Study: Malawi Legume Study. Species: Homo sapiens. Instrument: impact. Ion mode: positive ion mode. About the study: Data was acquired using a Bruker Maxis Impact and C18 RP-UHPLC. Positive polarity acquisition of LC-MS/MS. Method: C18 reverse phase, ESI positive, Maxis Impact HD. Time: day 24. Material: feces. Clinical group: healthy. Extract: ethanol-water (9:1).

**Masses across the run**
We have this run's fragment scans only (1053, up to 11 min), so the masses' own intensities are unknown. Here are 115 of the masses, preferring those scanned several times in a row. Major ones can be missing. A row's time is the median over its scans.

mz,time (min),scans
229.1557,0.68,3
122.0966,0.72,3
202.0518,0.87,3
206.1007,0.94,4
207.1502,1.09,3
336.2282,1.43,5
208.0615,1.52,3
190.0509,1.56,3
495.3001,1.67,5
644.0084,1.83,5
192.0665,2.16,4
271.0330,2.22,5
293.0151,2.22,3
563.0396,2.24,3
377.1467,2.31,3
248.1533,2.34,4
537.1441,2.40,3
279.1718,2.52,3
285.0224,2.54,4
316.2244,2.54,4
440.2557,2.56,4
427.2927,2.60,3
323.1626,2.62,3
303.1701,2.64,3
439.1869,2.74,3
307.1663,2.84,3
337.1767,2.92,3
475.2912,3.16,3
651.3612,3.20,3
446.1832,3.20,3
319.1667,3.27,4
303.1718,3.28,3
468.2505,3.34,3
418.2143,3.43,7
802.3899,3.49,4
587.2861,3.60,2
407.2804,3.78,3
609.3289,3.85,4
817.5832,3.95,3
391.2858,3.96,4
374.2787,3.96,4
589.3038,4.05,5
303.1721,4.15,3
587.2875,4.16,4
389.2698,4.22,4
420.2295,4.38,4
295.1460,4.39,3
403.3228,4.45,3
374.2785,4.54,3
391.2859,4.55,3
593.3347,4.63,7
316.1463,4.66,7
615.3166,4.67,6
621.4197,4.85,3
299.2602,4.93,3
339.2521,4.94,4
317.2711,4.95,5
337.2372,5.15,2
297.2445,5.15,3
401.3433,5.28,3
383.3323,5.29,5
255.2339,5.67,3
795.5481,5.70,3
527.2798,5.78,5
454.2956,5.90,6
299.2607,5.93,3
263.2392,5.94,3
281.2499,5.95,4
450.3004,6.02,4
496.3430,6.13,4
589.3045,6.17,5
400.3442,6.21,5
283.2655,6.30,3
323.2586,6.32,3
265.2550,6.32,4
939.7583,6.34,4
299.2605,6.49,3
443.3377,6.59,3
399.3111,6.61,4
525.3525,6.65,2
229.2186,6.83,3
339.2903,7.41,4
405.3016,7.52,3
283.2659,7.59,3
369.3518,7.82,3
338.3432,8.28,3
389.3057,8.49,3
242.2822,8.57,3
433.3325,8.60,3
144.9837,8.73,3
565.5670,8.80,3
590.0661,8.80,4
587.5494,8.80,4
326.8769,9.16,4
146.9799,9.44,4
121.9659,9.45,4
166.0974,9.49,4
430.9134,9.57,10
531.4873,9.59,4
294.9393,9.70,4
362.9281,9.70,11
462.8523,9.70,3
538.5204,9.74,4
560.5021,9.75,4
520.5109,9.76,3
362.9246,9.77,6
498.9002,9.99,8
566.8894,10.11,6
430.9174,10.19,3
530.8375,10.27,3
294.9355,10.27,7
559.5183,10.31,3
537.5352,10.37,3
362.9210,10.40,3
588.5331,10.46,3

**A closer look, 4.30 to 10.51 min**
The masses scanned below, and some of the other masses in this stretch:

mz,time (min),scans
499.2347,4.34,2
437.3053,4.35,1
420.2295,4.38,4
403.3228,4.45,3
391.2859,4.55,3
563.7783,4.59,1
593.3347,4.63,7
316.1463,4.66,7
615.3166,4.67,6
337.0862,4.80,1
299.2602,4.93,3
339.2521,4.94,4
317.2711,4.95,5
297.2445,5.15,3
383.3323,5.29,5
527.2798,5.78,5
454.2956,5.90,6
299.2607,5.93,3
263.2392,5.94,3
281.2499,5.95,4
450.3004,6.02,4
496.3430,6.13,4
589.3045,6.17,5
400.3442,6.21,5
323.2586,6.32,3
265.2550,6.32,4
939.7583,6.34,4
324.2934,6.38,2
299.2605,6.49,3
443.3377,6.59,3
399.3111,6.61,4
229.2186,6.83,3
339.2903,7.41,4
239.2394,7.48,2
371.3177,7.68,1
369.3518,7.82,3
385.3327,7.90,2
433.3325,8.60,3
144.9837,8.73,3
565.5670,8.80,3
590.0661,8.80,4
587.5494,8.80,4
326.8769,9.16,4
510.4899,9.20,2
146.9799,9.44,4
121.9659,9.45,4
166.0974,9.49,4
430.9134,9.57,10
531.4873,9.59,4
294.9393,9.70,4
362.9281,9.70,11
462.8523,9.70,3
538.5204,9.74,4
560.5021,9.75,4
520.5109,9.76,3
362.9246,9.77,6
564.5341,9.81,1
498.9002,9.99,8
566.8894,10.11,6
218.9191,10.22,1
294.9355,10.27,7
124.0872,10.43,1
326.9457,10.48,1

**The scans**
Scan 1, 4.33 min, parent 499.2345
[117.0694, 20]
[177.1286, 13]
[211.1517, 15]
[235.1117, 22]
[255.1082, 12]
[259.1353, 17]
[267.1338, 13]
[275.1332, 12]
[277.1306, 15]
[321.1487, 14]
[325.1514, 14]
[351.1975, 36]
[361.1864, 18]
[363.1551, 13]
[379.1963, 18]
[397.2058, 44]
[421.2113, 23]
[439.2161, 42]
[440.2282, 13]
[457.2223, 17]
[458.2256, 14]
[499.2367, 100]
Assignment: Neutral losses: C2H2O to 457.2223. Best ion formula, uncertain: C28H35O8+. A better scan would help confirm this.

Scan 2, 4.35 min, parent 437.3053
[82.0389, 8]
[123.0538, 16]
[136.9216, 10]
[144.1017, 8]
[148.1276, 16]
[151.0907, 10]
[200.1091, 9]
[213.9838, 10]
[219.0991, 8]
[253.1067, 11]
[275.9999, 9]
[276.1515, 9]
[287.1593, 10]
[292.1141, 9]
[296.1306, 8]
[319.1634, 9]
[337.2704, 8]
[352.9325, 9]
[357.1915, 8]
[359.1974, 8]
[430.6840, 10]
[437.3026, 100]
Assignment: Best ion formula, uncertain: C27H42NaO3+. This ion alone may not settle the call.

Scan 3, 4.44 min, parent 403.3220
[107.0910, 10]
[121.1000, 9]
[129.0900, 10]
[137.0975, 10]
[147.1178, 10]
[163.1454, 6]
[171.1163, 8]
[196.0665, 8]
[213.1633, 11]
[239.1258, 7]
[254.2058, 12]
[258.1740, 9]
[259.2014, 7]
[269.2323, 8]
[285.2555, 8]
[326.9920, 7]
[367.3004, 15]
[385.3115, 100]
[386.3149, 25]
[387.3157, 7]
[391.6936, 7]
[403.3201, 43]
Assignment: Assigned product ions: 385.3115 C26H41O2+, 367.3004 C26H39O+, 213.1633 C16H21+, 129.0900 C7H13O2+. Composition C26H43O3+; not identified further. Confidence 0.93.
Ranked candidates for C26H42O3 [M+H]+:
- CC(=O)C12CCCCC1CC1C3CC(C)C4(O)CC(O)CCC4(C)C3CCC12C (21%)
- none of these (79%)

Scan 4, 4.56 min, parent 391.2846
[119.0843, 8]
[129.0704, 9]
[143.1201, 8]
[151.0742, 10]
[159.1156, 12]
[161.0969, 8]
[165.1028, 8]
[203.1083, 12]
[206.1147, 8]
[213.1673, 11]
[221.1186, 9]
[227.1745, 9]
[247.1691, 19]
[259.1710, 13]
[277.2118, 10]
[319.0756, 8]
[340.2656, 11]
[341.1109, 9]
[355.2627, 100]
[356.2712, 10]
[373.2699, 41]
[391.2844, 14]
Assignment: Composition C24H39O4+; not identified further. Confidence 1.00.

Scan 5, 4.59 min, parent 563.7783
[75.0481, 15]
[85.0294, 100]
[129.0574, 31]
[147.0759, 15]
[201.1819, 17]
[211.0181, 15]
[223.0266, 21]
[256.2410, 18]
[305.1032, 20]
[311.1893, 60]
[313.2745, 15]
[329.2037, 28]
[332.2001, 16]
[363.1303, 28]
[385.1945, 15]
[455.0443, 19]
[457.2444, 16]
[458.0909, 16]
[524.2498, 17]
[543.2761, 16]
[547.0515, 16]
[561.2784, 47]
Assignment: Small ions: 147.0759 C5H11N2O3+, 85.0294 C4H5O2+.

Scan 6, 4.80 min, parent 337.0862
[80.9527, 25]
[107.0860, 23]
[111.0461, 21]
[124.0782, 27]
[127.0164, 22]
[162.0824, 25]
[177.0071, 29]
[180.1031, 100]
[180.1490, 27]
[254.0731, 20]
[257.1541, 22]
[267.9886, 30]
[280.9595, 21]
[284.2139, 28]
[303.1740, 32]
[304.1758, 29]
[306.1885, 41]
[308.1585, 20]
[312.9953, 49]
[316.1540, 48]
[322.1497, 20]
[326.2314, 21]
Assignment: Small ions: 107.0860 C8H11+.

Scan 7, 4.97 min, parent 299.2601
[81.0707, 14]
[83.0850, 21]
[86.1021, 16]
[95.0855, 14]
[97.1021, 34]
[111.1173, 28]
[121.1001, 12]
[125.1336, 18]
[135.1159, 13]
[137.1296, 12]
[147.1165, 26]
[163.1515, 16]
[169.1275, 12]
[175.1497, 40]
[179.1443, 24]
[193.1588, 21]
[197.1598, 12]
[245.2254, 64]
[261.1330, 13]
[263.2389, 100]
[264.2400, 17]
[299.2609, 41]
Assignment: Fragments: 263.2389 C18H31O+, 245.2254 C18H29+. Composition C18H35O3+; not identified further. Confidence 1.00.

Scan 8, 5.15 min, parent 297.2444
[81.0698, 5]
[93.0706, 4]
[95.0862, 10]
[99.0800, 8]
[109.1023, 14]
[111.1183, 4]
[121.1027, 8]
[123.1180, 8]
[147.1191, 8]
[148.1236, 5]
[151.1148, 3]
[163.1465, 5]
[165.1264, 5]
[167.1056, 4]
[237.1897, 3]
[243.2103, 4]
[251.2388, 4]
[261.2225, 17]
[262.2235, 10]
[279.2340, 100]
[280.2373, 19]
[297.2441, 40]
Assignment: Assigned product ions: 279.2340 C18H31O2+, 261.2225 C18H29O+, 109.1023 C8H13+, 95.0862 C7H11+. Ion C18H33O3+, likely [M+H]+ of C18H32O3; structure open. Confidence 0.92. Class: Fatty Acyls.

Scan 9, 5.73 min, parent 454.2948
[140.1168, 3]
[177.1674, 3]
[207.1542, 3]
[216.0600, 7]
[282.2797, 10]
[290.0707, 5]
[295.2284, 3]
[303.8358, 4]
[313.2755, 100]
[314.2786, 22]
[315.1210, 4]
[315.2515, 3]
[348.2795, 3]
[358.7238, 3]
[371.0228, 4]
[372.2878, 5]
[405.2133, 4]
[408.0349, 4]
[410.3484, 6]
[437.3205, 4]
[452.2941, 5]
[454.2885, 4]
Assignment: Fragments are those of a lysophosphatidylethanolamine. Mass fits LPE 16:0, C21H44NO7P, as [M+H]+.

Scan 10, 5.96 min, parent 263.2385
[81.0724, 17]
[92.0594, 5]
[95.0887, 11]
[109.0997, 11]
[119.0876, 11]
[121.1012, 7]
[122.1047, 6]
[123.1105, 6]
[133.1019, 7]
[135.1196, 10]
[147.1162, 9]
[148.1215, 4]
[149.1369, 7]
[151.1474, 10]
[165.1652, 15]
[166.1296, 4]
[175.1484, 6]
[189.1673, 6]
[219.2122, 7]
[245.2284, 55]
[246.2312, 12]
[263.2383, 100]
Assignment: Composition C18H31O+; not identified further. Confidence 0.97.

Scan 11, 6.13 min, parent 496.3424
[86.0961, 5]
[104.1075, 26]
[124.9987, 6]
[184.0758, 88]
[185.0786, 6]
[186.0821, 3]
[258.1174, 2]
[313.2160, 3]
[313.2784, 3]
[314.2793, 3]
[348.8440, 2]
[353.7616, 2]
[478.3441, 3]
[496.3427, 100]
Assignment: Composition C24H51NO7P+; not identified further. Confidence 0.99. Class: Glycerophospholipids.

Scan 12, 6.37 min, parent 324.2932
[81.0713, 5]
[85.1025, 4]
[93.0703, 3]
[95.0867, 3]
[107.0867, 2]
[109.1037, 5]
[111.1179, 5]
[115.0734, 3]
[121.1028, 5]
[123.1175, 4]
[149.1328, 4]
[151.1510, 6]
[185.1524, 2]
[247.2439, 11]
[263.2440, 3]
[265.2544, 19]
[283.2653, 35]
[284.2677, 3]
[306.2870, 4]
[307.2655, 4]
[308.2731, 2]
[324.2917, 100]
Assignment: Composition C20H38NO2+; not identified further. Confidence 0.98.

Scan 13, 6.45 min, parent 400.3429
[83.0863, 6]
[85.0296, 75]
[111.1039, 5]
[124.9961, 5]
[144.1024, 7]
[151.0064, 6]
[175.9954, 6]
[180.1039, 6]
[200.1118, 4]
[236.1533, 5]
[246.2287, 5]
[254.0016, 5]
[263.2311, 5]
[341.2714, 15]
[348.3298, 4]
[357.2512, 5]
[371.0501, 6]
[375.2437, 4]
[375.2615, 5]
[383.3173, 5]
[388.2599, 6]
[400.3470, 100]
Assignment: Assigned ions: 341.2714 C20H37O4+, 85.0296 C4H5O2+. [M+H]+ of CAR 16:0, C23H45NO4 (rule-based lipid annotation).

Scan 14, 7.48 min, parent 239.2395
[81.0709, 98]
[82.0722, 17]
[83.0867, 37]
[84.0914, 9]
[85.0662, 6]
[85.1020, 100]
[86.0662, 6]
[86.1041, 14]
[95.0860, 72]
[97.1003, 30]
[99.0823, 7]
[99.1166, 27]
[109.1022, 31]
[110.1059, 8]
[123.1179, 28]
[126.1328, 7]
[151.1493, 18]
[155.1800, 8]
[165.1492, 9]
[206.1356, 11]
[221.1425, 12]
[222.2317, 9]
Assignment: Composition C16H31O+; not identified further. Confidence 1.00.

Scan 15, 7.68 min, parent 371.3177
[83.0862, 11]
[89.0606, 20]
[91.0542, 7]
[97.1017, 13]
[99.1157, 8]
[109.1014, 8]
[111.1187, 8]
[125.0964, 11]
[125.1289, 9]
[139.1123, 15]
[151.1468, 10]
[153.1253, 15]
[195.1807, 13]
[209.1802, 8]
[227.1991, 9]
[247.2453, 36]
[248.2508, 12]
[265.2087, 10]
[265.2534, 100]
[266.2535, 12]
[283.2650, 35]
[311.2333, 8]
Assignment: Ion C22H43O4+, likely [M+H]+ of C22H42O4; structure open. Confidence 0.92. Class: Fatty Acyls.
Ranked candidates for C22H42O4 [M+H]+:
- 12-butanoyloxyoctadecanoic acid, CCCCCCC(CCCCCCCCCCC(=O)O)OC(=O)CCC (8%)
- 9-butanoyloxyoctadecanoic acid, CCCCCCCCCC(CCCCCCCC(=O)O)OC(=O)CCC (6%)
- none of these (86%)

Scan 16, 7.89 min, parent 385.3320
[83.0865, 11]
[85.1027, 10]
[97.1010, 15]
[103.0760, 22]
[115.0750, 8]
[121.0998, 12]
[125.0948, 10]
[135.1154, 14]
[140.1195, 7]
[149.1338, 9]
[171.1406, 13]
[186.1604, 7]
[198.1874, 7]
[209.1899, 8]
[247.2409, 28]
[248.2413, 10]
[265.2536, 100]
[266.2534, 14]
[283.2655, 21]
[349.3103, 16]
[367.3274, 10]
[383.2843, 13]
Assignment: Assigned ions: 349.3103 C23H41O2+, 283.2655 C18H35O2+, 265.2536 C18H33O+, 103.0760 C5H11O2+, 97.1010 C7H13+, 83.0865 C6H11+. Ion C23H45O4+, likely [M+H]+ of C23H44O4; structure open. Confidence 0.91. Class: Fatty Acyls.
Ranked candidates for C23H44O4 [M+H]+:
- 9-pentanoyloxyoctadecanoic acid, CCCCCCCCCC(CCCCCCCC(=O)O)OC(=O)CCCC (20%)
- 12-pentanoyloxyoctadecanoic acid, CCCCCCC(CCCCCCCCCCC(=O)O)OC(=O)CCCC (8%)
- 12-(3-methylbutanoyloxy)octadecanoic acid, CCCCCCC(CCCCCCCCCCC(=O)O)OC(=O)CC(C)C (5%)
- 12-(oxan-2-yloxy)octadecanoic acid, CCCCCCC(CCCCCCCCCCC(=O)O)OC1CCCCO1 (4%)
- none of these (63%)

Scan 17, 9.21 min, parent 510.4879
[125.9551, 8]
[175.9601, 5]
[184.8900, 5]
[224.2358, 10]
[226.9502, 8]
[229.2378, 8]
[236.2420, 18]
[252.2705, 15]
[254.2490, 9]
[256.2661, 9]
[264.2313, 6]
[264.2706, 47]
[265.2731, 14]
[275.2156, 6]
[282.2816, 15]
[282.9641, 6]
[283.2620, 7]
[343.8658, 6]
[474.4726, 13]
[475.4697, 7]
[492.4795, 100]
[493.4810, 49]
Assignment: ceramide; Cer 18:1;O2/14:0; C32H63NO3; [M+H]+.

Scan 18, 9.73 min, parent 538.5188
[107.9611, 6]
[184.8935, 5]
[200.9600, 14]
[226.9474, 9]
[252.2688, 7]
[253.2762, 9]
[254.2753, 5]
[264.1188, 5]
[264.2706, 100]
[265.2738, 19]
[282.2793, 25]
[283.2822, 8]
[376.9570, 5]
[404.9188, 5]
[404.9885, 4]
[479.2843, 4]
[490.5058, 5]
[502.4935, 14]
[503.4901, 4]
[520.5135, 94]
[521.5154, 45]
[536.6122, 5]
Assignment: Cer 18:1;O2/16:0, C34H67NO3, [M+H]+; ceramide by its class-specific fragments.

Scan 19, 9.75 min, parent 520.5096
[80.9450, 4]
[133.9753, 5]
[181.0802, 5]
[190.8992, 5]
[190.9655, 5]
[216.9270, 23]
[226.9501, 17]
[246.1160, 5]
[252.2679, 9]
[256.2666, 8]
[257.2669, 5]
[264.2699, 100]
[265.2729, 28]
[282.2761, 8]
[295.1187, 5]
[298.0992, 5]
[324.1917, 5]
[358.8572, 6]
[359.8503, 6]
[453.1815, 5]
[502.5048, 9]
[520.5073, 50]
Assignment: Elutes with scan 18, and together they fit one molecule, C34H67NO3, as [M+H]+ there and [M+H-H2O]+ here. That would make the ion C34H66NO2+.

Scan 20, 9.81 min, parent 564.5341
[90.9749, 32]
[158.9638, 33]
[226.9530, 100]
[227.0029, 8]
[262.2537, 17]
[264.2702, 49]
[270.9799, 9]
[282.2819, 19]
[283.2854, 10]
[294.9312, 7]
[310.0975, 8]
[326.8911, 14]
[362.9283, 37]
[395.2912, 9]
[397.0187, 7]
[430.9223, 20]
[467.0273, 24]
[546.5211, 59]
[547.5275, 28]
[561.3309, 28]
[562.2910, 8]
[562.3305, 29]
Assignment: Lipid: Cer 36:2;O2 (C36H69NO3, [M+H]+).

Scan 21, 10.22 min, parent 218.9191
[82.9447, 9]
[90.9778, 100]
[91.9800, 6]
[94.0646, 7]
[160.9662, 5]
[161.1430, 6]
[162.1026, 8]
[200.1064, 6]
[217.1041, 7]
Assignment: Reads as inorganic or metal-containing ion. Confidence 0.80.

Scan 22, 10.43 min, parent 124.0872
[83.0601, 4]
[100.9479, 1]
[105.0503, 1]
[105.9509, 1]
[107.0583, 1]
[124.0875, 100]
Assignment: Composition C6H10N3+; not identified further. Confidence 1.00.

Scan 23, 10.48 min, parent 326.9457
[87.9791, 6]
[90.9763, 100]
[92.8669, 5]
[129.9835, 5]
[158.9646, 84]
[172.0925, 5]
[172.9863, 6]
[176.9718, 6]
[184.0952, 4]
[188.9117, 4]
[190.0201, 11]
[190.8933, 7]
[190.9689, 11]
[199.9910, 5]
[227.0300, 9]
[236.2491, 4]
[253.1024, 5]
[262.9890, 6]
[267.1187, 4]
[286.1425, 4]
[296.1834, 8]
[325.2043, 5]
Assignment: Ranked ion formulas (unconfirmed): C10H3F3KN2O3S+, score 0.82. The first would be C10H3F3N2O3S as [M+K]+.

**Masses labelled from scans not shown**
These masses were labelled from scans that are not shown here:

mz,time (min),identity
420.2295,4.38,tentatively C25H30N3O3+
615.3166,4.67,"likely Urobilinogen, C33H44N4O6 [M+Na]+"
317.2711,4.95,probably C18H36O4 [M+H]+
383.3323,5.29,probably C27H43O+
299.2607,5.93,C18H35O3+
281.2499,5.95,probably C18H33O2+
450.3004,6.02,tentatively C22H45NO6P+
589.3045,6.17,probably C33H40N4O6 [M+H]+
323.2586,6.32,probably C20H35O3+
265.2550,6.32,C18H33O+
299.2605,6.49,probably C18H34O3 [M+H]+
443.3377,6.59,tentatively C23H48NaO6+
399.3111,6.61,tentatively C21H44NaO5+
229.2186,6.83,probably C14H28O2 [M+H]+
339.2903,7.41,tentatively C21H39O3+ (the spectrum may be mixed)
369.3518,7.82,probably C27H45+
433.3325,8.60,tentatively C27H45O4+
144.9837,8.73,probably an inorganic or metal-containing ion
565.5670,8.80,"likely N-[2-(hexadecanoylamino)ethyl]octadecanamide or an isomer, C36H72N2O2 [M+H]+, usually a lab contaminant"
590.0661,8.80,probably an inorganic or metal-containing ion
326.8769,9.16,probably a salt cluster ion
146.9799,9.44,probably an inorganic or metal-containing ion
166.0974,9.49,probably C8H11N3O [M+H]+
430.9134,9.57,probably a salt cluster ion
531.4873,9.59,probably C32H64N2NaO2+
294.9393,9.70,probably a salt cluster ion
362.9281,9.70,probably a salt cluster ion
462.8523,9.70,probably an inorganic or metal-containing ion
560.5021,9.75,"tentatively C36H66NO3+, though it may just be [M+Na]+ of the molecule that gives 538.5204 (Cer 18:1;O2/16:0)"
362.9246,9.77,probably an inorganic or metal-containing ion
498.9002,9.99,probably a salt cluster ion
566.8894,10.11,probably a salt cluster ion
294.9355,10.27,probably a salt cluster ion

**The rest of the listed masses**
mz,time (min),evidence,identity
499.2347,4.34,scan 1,tentatively C28H35O8+
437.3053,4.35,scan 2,tentatively C27H42NaO3+
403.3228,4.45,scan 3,C26H43O3+
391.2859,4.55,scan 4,C24H39O4+
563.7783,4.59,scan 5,unknown
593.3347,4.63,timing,probably [M+H]+ of the molecule that gives 615.3166 (likely Urobilinogen)
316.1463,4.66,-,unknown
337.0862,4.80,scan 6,unknown
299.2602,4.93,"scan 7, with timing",probably [M+H-H2O]+ of the molecule that gives 317.2711 (C18H36O4)
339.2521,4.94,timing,probably [M+Na]+ of the molecule that gives 317.2711 (C18H36O4)
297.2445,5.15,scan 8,probably C18H32O3 [M+H]+
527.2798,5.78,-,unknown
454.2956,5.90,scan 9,"LPE 16:0, C21H44NO7P [M+H]+"
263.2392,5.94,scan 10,C18H31O+
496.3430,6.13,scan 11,C24H51NO7P+
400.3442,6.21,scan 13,"CAR 16:0, C23H45NO4 [M+H]+"
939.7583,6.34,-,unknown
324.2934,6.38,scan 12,C20H38NO2+
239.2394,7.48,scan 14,C16H31O+
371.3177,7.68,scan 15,probably C22H42O4 [M+H]+
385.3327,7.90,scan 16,probably C23H44O4 [M+H]+
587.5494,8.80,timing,"probably [M+Na]+ of the molecule that gives 565.5670 (likely N-[2-(hexadecanoylamino)ethyl]octadecanamide or an isomer), usually a lab contaminant"
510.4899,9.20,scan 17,"Cer 18:1;O2/14:0, C32H63NO3 [M+H]+"
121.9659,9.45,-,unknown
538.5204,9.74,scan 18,"Cer 18:1;O2/16:0, C34H67NO3 [M+H]+"
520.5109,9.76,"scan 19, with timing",probably [M+H-H2O]+ of the molecule that gives 538.5204 (Cer 18:1;O2/16:0)
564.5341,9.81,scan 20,"Cer 36:2;O2, C36H69NO3 [M+H]+"
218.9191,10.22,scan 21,probably an inorganic or metal-containing ion
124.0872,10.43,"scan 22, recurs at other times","C6H10N3+ (perhaps background, or a peak's tail)"
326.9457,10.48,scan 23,unknown

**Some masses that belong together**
- At 4.67 min, 2 masses probably come from one molecule, likely Urobilinogen (C33H44N4O6): 615.3166 [M+Na]+ and 593.3347 [M+H]+.
- At 4.95 min, 3 masses probably come from one molecule, C18H36O4: 317.2711 [M+H]+, 339.2521 [M+Na]+ and 299.2602 [M+H-H2O]+.
- At 8.80 min, 2 masses probably come from one molecule, likely N-[2-(hexadecanoylamino)ethyl]octadecanamide or an isomer (C36H72N2O2), usually a lab contaminant: 565.5670 [M+H]+ and 587.5494 [M+Na]+.
- At 9.74 min, 2 masses probably come from one molecule, Cer 18:1;O2/16:0 (C34H67NO3): 538.5204 [M+H]+ and 520.5109 [M+H-H2O]+.